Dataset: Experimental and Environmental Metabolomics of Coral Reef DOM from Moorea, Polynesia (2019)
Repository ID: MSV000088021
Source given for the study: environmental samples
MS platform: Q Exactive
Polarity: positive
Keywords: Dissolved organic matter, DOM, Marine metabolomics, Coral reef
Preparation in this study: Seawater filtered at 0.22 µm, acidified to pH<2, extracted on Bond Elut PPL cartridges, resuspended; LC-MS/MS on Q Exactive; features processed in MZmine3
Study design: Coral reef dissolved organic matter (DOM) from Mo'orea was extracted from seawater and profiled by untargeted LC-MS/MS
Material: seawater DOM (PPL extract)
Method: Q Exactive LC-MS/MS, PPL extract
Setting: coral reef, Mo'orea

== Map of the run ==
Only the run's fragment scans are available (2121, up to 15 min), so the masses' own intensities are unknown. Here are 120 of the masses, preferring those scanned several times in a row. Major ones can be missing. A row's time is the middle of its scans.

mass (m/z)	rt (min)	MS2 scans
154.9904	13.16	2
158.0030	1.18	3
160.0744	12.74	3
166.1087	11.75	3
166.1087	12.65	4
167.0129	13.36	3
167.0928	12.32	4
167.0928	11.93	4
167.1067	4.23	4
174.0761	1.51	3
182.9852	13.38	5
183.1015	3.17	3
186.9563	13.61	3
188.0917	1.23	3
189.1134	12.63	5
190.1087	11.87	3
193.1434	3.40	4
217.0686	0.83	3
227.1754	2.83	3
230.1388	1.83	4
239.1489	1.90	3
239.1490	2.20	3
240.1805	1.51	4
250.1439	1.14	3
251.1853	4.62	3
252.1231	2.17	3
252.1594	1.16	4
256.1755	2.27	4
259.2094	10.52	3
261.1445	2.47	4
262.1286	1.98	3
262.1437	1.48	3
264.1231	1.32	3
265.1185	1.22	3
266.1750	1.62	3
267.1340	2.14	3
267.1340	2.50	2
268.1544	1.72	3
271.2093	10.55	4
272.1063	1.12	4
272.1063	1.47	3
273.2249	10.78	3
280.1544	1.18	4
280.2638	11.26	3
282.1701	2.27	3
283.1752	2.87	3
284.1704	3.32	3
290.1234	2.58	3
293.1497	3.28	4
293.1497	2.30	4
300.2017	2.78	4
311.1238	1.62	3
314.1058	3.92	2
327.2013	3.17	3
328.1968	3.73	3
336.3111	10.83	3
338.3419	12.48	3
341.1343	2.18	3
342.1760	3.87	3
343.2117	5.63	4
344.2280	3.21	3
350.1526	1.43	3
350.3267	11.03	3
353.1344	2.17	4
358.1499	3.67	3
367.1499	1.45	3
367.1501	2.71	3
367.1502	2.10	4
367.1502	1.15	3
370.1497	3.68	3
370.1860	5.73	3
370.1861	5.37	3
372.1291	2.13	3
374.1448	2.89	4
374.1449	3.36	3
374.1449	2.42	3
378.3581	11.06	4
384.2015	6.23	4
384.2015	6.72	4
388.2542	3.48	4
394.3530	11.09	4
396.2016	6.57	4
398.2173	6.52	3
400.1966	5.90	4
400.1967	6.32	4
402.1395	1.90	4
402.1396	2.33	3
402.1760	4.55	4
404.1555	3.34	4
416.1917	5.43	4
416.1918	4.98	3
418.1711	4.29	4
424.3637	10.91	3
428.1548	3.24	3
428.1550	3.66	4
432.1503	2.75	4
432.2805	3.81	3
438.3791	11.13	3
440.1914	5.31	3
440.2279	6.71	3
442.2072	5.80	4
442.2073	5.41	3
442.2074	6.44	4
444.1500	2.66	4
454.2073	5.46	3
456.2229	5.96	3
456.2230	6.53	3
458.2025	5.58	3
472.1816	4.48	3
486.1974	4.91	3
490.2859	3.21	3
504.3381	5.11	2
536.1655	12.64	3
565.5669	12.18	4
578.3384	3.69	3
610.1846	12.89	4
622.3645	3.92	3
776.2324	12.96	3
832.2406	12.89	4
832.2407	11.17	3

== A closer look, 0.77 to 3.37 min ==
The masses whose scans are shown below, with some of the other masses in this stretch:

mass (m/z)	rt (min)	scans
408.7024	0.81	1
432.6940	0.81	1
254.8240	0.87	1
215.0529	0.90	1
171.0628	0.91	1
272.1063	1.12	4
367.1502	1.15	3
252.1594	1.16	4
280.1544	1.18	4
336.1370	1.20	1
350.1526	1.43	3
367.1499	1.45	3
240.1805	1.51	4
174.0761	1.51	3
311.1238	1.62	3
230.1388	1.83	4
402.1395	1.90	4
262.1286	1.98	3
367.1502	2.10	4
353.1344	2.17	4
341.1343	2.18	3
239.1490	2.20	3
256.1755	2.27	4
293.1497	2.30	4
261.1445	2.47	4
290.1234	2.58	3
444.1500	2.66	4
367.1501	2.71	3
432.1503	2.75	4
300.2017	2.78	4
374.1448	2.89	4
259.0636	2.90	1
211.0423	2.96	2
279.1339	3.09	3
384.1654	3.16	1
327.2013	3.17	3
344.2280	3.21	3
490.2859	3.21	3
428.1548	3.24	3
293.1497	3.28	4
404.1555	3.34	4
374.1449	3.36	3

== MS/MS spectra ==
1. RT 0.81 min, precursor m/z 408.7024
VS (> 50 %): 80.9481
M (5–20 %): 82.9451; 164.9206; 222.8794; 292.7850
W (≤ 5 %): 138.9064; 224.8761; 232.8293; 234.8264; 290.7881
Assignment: Likely inorganic or metal-containing ion. (p = 0.80)

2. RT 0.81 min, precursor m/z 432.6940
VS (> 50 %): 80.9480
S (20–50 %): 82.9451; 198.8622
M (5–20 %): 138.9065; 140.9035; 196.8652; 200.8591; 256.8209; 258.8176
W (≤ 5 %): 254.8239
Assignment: Likely inorganic or metal-containing ion. (p = 0.80)

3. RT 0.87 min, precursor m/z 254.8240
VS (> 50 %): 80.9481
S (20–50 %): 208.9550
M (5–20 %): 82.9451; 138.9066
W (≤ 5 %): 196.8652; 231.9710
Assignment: Likely inorganic or metal-containing ion. (p = 0.80)

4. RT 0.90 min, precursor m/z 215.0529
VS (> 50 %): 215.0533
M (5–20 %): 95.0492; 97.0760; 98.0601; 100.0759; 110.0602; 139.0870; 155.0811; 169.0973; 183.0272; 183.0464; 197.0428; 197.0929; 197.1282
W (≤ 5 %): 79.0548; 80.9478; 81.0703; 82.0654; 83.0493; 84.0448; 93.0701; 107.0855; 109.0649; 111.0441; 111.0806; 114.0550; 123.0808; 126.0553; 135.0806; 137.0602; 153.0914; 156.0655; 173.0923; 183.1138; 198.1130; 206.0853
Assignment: Losses from the precursor: H2O to 197.0428, CH4O to 183.0272. Low-mass fragments fit 110.0602 C6H8NO+, 84.0448 C4H6NO+, 83.0493 C5H7O+.

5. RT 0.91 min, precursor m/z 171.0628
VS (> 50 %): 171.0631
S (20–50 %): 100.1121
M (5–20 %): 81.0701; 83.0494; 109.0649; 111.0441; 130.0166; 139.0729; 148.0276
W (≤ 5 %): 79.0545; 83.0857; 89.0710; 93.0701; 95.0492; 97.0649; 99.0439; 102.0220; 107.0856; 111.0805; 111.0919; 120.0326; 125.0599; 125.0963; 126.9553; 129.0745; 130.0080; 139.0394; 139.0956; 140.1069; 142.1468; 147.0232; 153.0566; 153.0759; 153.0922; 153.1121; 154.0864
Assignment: Tentative composition C6H12NaO4+. The call may need more than this one scan.

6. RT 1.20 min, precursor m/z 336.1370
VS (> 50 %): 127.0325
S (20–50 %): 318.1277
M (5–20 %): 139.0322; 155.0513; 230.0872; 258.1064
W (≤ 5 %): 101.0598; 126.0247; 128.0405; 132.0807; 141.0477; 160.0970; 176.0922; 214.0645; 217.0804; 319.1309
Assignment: Candidate ion formulas, none certain: C16H22N3O3S+, score 0.62. If right, neutral C16H21N3O3S, [M+H]+. If C16H22N3O3S+: fragment formulas: 318.1277 C16H20N3O2S+, 258.1064 C14H16N3S+, 139.0322 C6H7N2S+, 127.0325 C5H7N2S+.

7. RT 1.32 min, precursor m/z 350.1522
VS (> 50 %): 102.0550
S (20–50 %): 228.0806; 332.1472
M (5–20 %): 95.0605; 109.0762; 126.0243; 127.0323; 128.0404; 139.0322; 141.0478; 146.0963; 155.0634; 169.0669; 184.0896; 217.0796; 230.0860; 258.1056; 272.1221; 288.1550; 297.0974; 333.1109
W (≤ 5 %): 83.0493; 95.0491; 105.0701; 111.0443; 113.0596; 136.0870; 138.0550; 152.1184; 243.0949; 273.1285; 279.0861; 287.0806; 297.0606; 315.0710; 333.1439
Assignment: Low-mass fragments fit 146.0963 C10H12N+, 109.0762 C6H9N2+, 102.0550 C4H8NO2+, 95.0605 C5H7N2+.

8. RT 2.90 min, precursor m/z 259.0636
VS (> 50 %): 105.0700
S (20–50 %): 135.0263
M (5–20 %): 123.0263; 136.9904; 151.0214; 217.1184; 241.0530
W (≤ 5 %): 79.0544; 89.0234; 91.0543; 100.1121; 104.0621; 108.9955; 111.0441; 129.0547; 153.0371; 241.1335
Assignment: Likely formula C11H14O5S ([M+H]+, ion C11H15O5S+). (p = 0.96). Class: Benzene and substituted derivatives.
Fragment ions:
  105.0700 C8H9+
  123.0263 C7H7S+
  135.0263 C8H7S+
  136.9904 C3H5O4S+
  151.0214 C8H7OS+
  153.0371 C8H9OS+
  241.0530 C11H13O4S+ (H2O lost)

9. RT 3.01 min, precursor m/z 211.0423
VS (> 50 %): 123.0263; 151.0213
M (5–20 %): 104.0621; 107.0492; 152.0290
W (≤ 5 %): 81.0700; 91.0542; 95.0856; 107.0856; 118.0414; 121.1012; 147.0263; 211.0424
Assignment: Composition C10H11O3S+; not identified further. (p = 0.99).
Fragment ions:
  104.0621 C8H8+•
  107.0492 C7H7O+
  123.0263 C7H7S+ (C3H4O3 lost)
  151.0213 C8H7OS+ (C2H4O2 lost)
  211.0424 precursor

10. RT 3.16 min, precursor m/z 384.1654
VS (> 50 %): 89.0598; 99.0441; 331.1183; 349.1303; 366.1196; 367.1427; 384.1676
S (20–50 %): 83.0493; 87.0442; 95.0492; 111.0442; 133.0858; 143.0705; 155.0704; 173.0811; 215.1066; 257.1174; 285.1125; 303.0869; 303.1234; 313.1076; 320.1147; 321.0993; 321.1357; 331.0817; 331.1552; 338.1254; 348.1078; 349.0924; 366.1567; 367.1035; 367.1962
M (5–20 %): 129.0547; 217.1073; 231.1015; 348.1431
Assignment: Likely formula C18H22O8 ([M+NH4]+, ion C18H26NO8+). (p = 0.96).
Fragment ions:
  83.0493 C5H7O+
  87.0442 C4H7O2+
  89.0598 C4H9O2+
  95.0492 C6H7O+
  99.0441 C5H7O2+
  111.0442 C6H7O2+
  129.0547 C6H9O3+
  133.0858 C6H13O3+
  143.0705 C7H11O3+
  155.0704 C8H11O3+
  173.0811 C8H13O4+
  215.1066 C14H15O2+
  217.1073 C10H17O5+
  231.1015 C14H15O3+
  257.1174 C16H17O3+
  285.1125 C17H17O4+
  303.0869 C16H15O6+
  303.1234 C17H19O5+
  313.1076 C18H17O5+
  331.1183 C18H19O6+ (2 H2O + NH3 lost)
  384.1676 precursor

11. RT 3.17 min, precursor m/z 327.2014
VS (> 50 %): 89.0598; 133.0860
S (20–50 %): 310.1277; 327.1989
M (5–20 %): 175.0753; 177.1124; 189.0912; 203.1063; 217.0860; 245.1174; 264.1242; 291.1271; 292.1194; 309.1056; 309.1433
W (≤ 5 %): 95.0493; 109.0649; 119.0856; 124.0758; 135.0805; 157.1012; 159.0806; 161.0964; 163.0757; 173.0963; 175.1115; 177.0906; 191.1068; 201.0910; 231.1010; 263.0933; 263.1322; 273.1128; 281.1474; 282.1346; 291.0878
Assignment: Tentatively heptaethylene glycol, OCCOCCOCCOCCOCCOCCOCCO or a related isomer (C14H30O8, [M+H]+). (p = 0.69).
Possible structures for C14H30O8 [M+H]+ (probability):
  heptaethylene glycol, OCCOCCOCCOCCOCCOCCOCCO (0.14)
  something else (0.86)
Fragment ions:
  89.0598 C4H9O2+
  95.0493 C6H7O+
  109.0649 C7H9O+
  119.0856 C9H11+
  133.0860 C6H13O3+
  157.1012 C12H13+
  159.0806 C11H11O+
  161.0964 C11H13O+
  163.0757 C10H11O2+
  173.0963 C12H13O+
  175.0753 C11H11O2+
  175.1115 C12H15O+
  177.0906 C11H13O2+
  177.1124 C8H17O4+
  327.1989 precursor

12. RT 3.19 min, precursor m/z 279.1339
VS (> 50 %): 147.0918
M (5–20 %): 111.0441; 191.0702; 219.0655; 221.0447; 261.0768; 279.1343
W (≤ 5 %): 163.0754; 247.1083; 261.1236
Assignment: [M+H]+ of C14H18N2O4; best candidate, uncertain: alpha-ribazole, Cc1cc2ncn(C3OC(CO)C(O)C3O)c2cc1C. (p = 0.68).
Possible structures for C14H18N2O4 [M+H]+ (probability):
  alpha-ribazole, Cc1cc2ncn(C3OC(CO)C(O)C3O)c2cc1C (0.68)
  something else (0.32)
Fragment ions:
  111.0441 C6H7O2+
  147.0918 C9H11N2+
  191.0702 C11H11O3+ (C3H8N2O lost)
  219.0655 C12H11O4+ (C2H8N2 lost)
  279.1343 precursor

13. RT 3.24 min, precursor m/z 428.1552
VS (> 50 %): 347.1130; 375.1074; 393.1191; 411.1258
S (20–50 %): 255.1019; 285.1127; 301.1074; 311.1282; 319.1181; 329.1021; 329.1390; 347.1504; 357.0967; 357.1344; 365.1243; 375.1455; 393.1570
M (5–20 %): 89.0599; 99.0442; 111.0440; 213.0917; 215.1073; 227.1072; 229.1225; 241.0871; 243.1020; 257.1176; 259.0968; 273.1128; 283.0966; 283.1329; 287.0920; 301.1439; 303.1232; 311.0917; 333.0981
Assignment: Likely formula C19H22O10 ([M+NH4]+, ion C19H26NO10+). (p = 0.90).
Fragment ions:
  89.0599 C4H9O2+
  99.0442 C5H7O2+
  111.0440 C6H7O2+
  213.0917 C14H13O2+
  215.1073 C14H15O2+
  227.1072 C15H15O2+
  229.1225 C15H17O2+
  243.1020 C15H15O3+
  255.1019 C16H15O3+
  257.1176 C16H17O3+
  259.0968 C15H15O4+
  273.1128 C16H17O4+
  283.0966 C17H15O4+
  283.1329 C18H19O3+
  285.1127 C17H17O4+
  287.0920 C16H15O5+
  301.1074 C17H17O5+
  301.1439 C18H21O4+
  303.1232 C17H19O5+
  311.0917 C18H15O5+
  319.1181 C17H19O6+
  329.1021 C18H17O6+
  333.0981 C17H17O7+
  347.1130 C18H19O7+
  357.0967 C19H17O7+
  365.1243 C18H21O8+ (CH5NO2 lost)
  375.1074 C19H19O8+ (2 H2O + NH3 lost)
  393.1191 C19H21O9+ (H2O + NH3 lost)

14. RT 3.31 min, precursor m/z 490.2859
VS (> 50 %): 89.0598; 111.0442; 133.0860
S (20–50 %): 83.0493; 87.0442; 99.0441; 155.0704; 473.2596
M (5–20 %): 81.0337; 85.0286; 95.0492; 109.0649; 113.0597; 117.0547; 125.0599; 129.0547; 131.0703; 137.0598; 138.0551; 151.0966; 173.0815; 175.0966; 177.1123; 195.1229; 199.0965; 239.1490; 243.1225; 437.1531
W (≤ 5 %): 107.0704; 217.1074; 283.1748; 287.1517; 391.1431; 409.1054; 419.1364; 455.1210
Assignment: Likely formula C20H40O12 ([M+NH4]+, ion C20H44NO12+). (p = 0.97).
Fragment ions:
  81.0337 C5H5O+
  83.0493 C5H7O+
  85.0286 C4H5O2+
  87.0442 C4H7O2+
  89.0598 C4H9O2+
  95.0492 C6H7O+
  99.0441 C5H7O2+
  107.0704 C4H11O3+
  109.0649 C7H9O+
  111.0442 C6H7O2+
  113.0597 C6H9O2+
  117.0547 C5H9O3+
  125.0599 C7H9O2+
  129.0547 C6H9O3+
  131.0703 C6H11O3+
  133.0860 C6H13O3+
  137.0598 C8H9O2+
  151.0966 C6H15O4+
  155.0704 C8H11O3+
  173.0815 C8H13O4+
  175.0966 C8H15O4+
  177.1123 C8H17O4+
  195.1229 C8H19O5+
  199.0965 C10H15O4+
  217.1074 C10H17O5+
  239.1490 C10H23O6+
  243.1225 C12H19O5+
  283.1748 C12H27O7+
  473.2596 C20H41O12+ (NH3 lost)

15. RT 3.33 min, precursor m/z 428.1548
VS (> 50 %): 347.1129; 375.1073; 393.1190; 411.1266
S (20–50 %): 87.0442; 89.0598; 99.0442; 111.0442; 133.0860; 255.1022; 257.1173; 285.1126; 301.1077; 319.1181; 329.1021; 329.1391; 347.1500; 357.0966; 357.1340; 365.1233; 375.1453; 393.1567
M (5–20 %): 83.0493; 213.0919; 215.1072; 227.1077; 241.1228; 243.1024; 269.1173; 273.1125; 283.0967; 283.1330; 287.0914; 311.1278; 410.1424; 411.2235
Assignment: Likely formula C19H22O10 ([M+NH4]+, ion C19H26NO10+). (p = 0.89).
Fragment ions:
  83.0493 C5H7O+
  87.0442 C4H7O2+
  89.0598 C4H9O2+
  99.0442 C5H7O2+
  111.0442 C6H7O2+
  133.0860 C6H13O3+
  213.0919 C14H13O2+
  215.1072 C14H15O2+
  227.1077 C15H15O2+
  241.1228 C16H17O2+
  243.1024 C15H15O3+
  255.1022 C16H15O3+
  257.1173 C16H17O3+
  269.1173 C17H17O3+
  273.1125 C16H17O4+
  283.0967 C17H15O4+
  283.1330 C18H19O3+
  285.1126 C17H17O4+
  287.0914 C16H15O5+
  301.1077 C17H17O5+
  319.1181 C17H19O6+
  329.1021 C18H17O6+
  347.1129 C18H19O7+
  357.0966 C19H17O7+
  365.1233 C18H21O8+ (CH5NO2 lost)
  375.1073 C19H19O8+ (2 H2O + NH3 lost)
  393.1190 C19H21O9+ (H2O + NH3 lost)

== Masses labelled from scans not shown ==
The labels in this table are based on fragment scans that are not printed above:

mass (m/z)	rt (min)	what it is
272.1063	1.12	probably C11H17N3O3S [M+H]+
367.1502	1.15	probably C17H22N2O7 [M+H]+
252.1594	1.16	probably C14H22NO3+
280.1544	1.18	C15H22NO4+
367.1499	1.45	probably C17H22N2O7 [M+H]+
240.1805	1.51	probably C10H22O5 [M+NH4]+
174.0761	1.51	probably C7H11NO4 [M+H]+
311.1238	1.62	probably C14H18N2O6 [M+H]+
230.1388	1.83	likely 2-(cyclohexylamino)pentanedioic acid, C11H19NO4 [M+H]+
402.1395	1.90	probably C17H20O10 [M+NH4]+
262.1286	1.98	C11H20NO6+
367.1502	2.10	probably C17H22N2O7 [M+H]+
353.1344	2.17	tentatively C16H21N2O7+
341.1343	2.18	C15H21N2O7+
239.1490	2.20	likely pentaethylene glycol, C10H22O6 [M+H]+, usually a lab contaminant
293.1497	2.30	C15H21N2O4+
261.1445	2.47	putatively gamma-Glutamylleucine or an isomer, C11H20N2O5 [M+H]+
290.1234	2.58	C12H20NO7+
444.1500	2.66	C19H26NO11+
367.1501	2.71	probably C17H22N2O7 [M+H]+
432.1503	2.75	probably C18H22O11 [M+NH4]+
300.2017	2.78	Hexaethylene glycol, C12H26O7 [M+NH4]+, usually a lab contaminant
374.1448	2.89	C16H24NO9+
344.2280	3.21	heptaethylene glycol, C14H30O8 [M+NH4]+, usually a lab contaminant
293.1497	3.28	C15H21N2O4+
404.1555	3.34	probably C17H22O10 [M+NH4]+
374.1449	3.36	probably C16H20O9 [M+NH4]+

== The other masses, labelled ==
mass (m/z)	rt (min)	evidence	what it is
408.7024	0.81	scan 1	probably an inorganic or metal-containing ion
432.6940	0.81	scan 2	probably an inorganic or metal-containing ion
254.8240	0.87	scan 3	probably an inorganic or metal-containing ion
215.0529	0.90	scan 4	not assigned
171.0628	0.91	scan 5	tentatively C6H12NaO4+
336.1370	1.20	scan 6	not assigned
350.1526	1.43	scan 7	not assigned
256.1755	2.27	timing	probably [M+NH4]+ of the molecule that gives 239.1490 (likely pentaethylene glycol), usually a lab contaminant
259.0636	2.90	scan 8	probably C11H14O5S [M+H]+
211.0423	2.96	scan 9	C10H11O3S+
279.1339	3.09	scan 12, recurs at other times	tentatively alpha-ribazole, C14H18N2O4 [M+H]+ (perhaps background, or a peak's tail)
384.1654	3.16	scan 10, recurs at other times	probably C18H22O8 [M+NH4]+ (perhaps background, or a peak's tail)
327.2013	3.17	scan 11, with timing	probably [M+H]+ of the molecule that gives 344.2280 (heptaethylene glycol), usually a lab contaminant
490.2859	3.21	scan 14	probably C20H40O12 [M+NH4]+
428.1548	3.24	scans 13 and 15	probably C19H22O10 [M+NH4]+

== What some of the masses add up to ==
- At 2.20 min, 2 masses probably come from one molecule, likely pentaethylene glycol (C10H22O6), usually a lab contaminant: 239.1490 [M+H]+ and 256.1755 [M+NH4]+.
- At 3.21 min, 2 masses probably come from one molecule, heptaethylene glycol (C14H30O8), usually a lab contaminant: 344.2280 [M+NH4]+ and 327.2013 [M+H]+.